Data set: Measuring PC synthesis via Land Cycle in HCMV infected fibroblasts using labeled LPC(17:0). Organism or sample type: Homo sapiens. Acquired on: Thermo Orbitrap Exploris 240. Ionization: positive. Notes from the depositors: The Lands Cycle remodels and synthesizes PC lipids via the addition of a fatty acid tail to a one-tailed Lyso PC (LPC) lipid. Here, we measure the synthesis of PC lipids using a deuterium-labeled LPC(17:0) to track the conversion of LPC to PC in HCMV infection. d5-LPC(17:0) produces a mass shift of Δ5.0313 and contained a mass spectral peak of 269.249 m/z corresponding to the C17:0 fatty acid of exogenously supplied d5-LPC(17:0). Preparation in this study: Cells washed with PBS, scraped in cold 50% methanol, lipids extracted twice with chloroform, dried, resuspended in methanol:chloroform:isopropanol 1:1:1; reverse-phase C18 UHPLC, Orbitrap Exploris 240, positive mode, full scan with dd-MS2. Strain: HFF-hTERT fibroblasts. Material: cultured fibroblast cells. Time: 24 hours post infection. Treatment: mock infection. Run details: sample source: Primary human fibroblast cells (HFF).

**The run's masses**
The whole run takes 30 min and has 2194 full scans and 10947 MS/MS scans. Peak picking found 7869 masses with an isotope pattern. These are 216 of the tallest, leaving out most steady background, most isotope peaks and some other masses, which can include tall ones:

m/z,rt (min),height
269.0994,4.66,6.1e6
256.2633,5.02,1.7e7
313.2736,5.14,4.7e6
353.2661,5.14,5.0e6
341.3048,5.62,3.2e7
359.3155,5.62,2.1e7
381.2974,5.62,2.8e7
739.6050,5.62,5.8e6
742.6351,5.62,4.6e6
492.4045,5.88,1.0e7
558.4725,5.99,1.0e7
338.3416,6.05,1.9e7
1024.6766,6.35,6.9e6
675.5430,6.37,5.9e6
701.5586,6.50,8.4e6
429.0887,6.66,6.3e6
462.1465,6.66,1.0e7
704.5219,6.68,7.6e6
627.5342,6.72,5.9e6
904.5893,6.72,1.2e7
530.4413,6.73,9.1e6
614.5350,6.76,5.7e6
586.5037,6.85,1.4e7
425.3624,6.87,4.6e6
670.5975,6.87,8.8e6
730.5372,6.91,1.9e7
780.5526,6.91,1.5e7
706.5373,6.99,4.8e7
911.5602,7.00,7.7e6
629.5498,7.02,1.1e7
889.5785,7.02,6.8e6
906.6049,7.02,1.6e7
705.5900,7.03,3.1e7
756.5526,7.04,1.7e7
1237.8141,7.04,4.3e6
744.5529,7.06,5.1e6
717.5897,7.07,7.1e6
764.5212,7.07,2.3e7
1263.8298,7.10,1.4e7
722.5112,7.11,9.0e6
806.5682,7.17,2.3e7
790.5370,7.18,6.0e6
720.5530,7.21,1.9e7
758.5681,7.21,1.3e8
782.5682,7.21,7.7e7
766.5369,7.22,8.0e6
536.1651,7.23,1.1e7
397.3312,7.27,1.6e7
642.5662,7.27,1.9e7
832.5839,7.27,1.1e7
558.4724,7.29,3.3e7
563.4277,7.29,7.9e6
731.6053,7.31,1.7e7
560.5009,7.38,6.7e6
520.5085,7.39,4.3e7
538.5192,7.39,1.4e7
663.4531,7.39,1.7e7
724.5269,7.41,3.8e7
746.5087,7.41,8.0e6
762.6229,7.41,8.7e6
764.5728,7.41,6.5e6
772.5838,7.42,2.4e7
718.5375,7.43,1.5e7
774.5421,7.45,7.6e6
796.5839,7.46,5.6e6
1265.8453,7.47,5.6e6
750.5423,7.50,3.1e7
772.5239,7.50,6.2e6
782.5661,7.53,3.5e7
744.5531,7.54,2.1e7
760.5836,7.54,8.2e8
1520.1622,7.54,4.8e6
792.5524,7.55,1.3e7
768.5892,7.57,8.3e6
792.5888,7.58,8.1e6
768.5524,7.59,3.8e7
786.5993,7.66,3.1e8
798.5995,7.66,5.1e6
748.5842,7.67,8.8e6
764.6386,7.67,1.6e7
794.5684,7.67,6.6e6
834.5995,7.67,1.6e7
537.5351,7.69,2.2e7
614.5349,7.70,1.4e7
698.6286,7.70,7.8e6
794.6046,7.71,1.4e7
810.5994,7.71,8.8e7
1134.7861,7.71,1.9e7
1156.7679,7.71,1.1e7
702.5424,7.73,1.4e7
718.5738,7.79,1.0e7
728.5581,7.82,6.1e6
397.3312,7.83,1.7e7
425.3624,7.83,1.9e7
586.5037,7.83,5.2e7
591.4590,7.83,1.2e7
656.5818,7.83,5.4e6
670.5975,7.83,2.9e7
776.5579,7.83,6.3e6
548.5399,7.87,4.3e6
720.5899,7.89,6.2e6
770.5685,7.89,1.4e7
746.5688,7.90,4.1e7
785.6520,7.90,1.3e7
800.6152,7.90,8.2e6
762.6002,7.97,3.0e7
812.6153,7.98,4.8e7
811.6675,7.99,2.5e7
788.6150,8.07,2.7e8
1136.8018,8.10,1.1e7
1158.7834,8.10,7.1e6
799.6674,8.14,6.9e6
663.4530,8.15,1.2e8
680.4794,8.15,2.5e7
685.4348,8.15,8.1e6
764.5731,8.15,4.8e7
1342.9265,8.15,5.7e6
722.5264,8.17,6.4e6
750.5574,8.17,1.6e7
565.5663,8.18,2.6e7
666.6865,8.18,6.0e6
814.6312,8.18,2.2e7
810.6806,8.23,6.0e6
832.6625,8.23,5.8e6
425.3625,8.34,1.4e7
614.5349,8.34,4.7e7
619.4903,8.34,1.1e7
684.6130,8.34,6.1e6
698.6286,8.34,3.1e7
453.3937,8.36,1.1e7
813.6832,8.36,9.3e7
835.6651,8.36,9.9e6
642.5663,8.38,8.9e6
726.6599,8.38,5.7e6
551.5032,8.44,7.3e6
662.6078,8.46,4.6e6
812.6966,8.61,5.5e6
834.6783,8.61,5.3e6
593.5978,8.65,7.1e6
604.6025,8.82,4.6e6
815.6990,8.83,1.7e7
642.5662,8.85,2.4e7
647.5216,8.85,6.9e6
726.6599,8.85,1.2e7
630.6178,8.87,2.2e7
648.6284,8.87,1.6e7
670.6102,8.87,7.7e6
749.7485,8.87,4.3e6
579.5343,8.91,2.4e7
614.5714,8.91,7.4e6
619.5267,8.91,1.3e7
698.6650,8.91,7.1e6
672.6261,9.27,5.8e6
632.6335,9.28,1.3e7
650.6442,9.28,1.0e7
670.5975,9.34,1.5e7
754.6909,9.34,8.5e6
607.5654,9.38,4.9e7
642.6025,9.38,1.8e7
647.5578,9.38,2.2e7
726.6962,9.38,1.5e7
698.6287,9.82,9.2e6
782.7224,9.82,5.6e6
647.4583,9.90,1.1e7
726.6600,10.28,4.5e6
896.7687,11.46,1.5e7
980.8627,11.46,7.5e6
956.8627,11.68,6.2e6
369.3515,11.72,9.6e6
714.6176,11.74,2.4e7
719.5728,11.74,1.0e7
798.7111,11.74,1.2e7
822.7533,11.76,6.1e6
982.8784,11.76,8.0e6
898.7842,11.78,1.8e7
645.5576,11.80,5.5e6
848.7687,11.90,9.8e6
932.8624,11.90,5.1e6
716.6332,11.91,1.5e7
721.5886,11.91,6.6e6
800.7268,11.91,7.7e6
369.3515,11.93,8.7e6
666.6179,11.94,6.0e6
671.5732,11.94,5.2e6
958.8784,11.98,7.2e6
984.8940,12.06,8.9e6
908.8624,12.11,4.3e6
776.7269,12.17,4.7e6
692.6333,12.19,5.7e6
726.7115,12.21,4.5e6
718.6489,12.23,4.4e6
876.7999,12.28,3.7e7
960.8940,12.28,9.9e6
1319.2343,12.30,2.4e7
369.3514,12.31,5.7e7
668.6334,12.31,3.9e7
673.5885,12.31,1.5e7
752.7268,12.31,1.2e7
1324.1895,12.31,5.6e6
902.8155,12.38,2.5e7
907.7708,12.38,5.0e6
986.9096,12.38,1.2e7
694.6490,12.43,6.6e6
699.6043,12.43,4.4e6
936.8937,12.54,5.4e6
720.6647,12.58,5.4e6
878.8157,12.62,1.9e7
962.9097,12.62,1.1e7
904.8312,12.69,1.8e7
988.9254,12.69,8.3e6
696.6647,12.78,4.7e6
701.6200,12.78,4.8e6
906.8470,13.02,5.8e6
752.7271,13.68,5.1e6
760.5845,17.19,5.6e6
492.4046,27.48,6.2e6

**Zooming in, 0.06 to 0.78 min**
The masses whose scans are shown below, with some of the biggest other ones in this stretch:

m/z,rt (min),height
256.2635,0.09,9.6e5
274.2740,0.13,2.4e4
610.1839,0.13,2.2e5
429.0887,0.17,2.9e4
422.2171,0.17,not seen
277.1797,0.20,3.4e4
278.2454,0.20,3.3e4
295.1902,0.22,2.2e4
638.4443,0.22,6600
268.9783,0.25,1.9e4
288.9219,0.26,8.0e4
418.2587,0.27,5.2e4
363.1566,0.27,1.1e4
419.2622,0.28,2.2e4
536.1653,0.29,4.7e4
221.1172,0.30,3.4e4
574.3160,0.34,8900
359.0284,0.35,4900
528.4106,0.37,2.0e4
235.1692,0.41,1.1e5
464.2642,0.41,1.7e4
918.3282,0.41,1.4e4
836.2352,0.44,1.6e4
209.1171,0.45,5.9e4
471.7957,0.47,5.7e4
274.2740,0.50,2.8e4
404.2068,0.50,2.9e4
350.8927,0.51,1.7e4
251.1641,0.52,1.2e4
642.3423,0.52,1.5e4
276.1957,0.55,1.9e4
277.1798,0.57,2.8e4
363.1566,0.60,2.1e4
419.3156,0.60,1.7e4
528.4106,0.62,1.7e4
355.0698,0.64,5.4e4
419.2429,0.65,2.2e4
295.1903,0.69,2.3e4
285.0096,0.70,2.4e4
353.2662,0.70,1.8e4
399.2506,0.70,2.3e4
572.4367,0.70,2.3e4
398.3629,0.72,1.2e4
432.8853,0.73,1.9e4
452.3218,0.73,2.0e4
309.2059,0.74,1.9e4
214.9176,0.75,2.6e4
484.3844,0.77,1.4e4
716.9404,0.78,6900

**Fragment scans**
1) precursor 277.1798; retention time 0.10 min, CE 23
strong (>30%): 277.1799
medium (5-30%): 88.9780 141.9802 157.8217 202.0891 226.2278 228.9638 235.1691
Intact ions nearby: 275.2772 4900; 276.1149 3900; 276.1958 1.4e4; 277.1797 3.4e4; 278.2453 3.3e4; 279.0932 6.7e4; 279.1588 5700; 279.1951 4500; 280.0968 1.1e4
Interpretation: Best ion formula, uncertain: C17H25O3+. A better scan would help confirm this.

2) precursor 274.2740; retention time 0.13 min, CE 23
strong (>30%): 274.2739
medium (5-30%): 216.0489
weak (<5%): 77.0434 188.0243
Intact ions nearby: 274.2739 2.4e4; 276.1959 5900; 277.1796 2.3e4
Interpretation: Best ion formula, uncertain: C16H36NO2+.

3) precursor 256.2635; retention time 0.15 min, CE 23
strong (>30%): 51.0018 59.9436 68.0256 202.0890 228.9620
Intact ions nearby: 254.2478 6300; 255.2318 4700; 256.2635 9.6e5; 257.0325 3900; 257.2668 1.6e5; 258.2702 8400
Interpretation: Best ion formula, uncertain: C16H34NO+. A better scan would help confirm this. Some main peaks are unassigned, so the spectrum may be mixed.

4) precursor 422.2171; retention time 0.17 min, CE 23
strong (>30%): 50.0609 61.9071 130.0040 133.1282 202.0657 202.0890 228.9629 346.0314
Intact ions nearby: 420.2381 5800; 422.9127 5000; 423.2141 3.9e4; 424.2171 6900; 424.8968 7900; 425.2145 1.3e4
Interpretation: Best ion formula, uncertain: C22H32NO7+. A better scan would help confirm this. Some main peaks are unassigned, so the spectrum may be mixed.

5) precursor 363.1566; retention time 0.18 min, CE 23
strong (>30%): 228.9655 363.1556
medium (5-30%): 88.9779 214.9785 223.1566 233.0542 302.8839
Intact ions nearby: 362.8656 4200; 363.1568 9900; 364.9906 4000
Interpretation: Best ion formula, uncertain: C21H24NaO4+. Another ion of the same compound would help confirm this. Some main peaks are unassigned, so the spectrum may be mixed.

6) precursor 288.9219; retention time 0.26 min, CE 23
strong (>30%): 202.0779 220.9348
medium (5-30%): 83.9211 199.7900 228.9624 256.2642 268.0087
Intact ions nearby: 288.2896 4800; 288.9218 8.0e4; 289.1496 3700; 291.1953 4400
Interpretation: Likely inorganic or metal-containing ion. A better scan would help confirm this. Confidence 0.78.

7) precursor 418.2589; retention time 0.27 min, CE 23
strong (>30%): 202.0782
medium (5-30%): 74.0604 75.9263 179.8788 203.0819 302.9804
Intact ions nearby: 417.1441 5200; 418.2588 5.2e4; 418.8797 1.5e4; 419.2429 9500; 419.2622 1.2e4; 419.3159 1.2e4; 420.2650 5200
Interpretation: Not annotated.

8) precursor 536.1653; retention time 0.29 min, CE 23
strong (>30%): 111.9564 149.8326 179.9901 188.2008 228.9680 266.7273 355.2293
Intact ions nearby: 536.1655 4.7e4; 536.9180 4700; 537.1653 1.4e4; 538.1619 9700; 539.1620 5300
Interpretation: Likely siloxane background ion. A better scan would help confirm this. Confidence 0.93.

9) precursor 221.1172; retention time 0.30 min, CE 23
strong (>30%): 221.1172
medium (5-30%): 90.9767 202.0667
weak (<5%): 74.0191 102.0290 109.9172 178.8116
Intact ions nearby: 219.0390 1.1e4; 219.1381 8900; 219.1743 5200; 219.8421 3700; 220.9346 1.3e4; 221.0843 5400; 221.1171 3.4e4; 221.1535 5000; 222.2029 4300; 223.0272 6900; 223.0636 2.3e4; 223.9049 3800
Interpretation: Best ion formula, uncertain: C13H17O3+. Possibly formed in the source.

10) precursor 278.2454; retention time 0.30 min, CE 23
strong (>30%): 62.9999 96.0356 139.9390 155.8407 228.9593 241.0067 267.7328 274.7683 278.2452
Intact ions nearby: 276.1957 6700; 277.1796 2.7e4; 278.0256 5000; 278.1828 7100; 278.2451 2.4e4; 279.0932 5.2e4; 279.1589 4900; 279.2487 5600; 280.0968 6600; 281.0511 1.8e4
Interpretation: Best ion formula, uncertain: C16H33NNaO+. Another ion of the same compound would help confirm this. Some main peaks are unassigned, so the spectrum may be mixed.

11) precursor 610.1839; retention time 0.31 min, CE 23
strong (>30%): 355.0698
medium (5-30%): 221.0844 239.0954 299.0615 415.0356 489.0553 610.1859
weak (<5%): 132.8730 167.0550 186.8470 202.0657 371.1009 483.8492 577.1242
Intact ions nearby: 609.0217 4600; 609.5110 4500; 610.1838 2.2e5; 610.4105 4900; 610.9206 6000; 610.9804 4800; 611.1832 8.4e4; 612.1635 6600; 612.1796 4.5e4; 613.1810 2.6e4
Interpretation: Likely siloxane background ion. Confidence 0.95.

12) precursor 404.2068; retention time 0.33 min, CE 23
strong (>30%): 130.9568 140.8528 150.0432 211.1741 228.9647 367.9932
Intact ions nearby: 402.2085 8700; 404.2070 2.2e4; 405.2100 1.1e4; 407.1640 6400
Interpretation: Best ion formula, uncertain: C22H30NO6+. Another ion of the same compound would help confirm this. Some main peaks are unassigned, so the spectrum may be mixed.

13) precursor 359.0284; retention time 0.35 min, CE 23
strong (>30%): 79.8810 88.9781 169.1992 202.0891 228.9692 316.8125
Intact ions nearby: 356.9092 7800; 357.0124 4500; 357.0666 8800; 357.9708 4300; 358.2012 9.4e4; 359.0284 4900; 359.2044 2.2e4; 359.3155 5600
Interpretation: Likely inorganic or metal-containing ion. Confidence 0.65. The spectrum may be mixed.

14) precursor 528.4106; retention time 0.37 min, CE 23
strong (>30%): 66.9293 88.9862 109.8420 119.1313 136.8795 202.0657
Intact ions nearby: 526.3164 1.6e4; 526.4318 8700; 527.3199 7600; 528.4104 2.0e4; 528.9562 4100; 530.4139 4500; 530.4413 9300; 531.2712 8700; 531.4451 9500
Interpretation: Best ion formula, uncertain: C26H58NO9+. A better scan would help confirm this. Some main peaks are unassigned, so the spectrum may be mixed.

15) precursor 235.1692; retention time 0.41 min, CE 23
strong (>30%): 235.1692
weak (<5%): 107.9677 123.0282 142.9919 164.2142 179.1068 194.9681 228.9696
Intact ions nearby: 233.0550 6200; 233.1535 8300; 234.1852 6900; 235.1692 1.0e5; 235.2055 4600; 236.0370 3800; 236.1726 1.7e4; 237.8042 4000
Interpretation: Best ion formula, uncertain: C15H23O2+.

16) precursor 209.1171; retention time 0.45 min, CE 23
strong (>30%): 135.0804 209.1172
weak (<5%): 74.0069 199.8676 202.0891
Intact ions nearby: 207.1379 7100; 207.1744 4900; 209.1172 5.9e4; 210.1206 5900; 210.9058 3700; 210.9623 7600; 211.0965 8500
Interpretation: Ion formula C12H17O3+; adduct and structure open. Confidence 0.98.
Peaks: m/z 135.0804 C9H11O+ | m/z 209.1172 C12H17O3+ (precursor)

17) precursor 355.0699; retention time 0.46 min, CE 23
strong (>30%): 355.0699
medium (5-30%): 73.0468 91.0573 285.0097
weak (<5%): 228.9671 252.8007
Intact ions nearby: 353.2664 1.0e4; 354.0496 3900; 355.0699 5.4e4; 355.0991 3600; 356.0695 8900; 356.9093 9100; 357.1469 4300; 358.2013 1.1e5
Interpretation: Likely siloxane background ion. Confidence 0.95.

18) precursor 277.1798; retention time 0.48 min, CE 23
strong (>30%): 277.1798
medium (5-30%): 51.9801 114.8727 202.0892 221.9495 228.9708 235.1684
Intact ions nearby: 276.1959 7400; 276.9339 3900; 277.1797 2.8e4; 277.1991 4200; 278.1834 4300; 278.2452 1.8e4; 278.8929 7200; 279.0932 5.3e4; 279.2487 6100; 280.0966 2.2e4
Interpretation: Best ion formula, uncertain: C17H25O3+. A better scan would help confirm this.

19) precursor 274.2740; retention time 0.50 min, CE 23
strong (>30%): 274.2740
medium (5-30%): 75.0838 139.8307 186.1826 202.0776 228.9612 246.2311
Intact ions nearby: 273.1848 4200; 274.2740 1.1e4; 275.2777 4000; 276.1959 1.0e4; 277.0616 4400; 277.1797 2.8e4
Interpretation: Best ion formula, uncertain: C16H36NO2+.

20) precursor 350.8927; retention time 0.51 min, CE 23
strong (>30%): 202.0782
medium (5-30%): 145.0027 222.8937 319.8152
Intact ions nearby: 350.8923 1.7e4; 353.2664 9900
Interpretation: Likely inorganic or metal-containing ion. A better scan would help confirm this. Confidence 0.78.

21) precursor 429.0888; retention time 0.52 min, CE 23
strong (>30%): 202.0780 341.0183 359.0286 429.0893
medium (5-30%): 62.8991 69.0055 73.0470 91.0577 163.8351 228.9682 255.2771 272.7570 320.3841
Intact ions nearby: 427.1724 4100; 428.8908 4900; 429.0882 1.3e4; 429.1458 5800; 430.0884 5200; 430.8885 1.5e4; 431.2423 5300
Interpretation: Likely siloxane background ion. Confidence 0.95.

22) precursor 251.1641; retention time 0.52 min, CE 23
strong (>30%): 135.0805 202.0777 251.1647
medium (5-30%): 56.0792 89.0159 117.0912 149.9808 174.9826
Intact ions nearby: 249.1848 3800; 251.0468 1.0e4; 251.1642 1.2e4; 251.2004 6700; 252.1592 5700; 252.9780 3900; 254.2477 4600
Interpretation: Ion formula C15H23O3+; adduct and structure open. A better scan would help confirm this. The spectrum may be mixed.

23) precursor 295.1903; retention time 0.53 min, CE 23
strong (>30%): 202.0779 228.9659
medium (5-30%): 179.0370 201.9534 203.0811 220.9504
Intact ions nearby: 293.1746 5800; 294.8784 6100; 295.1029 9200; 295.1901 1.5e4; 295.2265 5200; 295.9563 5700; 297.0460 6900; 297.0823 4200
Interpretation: Best ion formula, uncertain: C17H27O4+. Another ion of the same compound would help confirm this. Some main peaks are unassigned, so the spectrum may be mixed. The spectrum may be mixed.

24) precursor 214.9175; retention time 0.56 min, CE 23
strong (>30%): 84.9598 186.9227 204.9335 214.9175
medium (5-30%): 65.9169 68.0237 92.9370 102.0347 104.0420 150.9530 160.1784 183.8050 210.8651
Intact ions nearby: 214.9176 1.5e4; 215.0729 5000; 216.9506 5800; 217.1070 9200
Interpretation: Best ion formula, uncertain: C5HClNaO4S+. A better scan would help confirm this.

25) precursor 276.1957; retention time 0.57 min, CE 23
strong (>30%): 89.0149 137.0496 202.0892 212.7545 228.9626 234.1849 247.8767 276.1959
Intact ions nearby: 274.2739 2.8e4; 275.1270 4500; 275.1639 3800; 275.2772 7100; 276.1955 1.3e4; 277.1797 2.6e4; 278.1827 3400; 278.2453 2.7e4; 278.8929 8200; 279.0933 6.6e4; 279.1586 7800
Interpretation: Best ion formula, uncertain: C17H26NO2+. Some main peaks are unassigned, so the spectrum may be mixed.

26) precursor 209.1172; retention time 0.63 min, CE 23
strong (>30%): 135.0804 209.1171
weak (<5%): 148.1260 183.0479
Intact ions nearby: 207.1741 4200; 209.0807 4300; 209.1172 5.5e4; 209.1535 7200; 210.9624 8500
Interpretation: Ion formula C12H17O3+; adduct and structure open. Confidence 0.91.
Candidates for C12H16O3 [M+H]+, with the chance of each: 0.14 ethyl 2-(4-methoxyphenyl)propanoate, CCOC(=O)C(C)c1ccc(OC)cc1 | 0.86 none of these
Peaks: m/z 135.0804 C9H11O+ | m/z 209.1171 C12H17O3+ (precursor)

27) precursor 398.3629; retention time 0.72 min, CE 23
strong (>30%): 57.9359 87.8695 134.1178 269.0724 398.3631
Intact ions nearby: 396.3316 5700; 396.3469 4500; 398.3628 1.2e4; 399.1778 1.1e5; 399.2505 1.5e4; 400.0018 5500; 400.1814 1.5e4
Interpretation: Best ion formula, uncertain: C24H48NO3+.

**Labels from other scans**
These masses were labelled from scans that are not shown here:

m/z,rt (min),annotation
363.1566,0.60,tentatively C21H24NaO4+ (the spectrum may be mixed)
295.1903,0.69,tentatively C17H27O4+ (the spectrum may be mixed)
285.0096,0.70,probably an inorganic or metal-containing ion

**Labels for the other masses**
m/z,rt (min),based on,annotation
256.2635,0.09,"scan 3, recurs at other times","tentatively C16H34NO+ (the spectrum may be mixed) (perhaps background, or a peak's tail)"
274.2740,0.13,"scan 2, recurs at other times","tentatively C16H36NO2+ (perhaps background, or a peak's tail)"
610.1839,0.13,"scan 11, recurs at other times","probably a siloxane background ion (perhaps background, or a peak's tail)"
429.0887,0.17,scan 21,probably a siloxane background ion
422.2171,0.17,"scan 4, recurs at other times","tentatively C22H32NO7+ (the spectrum may be mixed) (not in the survey scan, so doubtful) (perhaps background, or a peak's tail)"
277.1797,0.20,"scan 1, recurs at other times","tentatively C17H25O3+ (perhaps background, or a peak's tail)"
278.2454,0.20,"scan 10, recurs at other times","tentatively C16H33NNaO+ (the spectrum may be mixed) (perhaps background, or a peak's tail)"
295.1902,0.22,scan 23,tentatively C17H27O4+ (the spectrum may be mixed)
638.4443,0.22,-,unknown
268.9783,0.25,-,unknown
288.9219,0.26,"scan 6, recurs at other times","probably an inorganic or metal-containing ion (perhaps background, or a peak's tail)"
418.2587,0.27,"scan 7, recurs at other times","unknown (perhaps background, or a peak's tail)"
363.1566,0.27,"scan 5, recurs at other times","tentatively C21H24NaO4+ (the spectrum may be mixed) (perhaps background, or a peak's tail)"
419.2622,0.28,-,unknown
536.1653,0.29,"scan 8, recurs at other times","probably a siloxane background ion (perhaps background, or a peak's tail)"
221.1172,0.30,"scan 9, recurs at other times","tentatively C13H17O3+ (perhaps background, or a peak's tail)"
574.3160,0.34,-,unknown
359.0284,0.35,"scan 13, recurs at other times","probably an inorganic or metal-containing ion (perhaps background, or a peak's tail)"
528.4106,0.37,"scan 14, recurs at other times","tentatively C26H58NO9+ (the spectrum may be mixed) (perhaps background, or a peak's tail)"
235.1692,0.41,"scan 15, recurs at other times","tentatively C15H23O2+ (perhaps background, or a peak's tail)"
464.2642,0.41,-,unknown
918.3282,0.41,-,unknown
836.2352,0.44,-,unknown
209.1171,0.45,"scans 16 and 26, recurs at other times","C12H17O3+ (perhaps background, or a peak's tail)"
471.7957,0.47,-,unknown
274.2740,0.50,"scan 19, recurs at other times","tentatively C16H36NO2+ (perhaps background, or a peak's tail)"
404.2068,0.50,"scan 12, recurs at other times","tentatively C22H30NO6+ (the spectrum may be mixed) (perhaps background, or a peak's tail)"
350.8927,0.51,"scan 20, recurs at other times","probably an inorganic or metal-containing ion (perhaps background, or a peak's tail)"
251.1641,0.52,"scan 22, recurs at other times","probably C15H23O3+ (the spectrum may be mixed) (perhaps background, or a peak's tail)"
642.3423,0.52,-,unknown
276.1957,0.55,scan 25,tentatively C17H26NO2+ (the spectrum may be mixed)
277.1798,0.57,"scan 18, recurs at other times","tentatively C17H25O3+ (perhaps background, or a peak's tail)"
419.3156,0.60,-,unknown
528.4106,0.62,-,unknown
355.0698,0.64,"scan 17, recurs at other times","probably a siloxane background ion (perhaps background, or a peak's tail)"
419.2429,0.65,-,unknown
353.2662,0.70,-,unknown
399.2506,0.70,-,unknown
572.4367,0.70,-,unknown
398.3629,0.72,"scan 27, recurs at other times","tentatively C24H48NO3+ (perhaps background, or a peak's tail)"
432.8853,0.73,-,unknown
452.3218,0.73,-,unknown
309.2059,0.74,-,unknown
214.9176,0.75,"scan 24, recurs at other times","tentatively C5HClNaO4S+ (perhaps background, or a peak's tail)"
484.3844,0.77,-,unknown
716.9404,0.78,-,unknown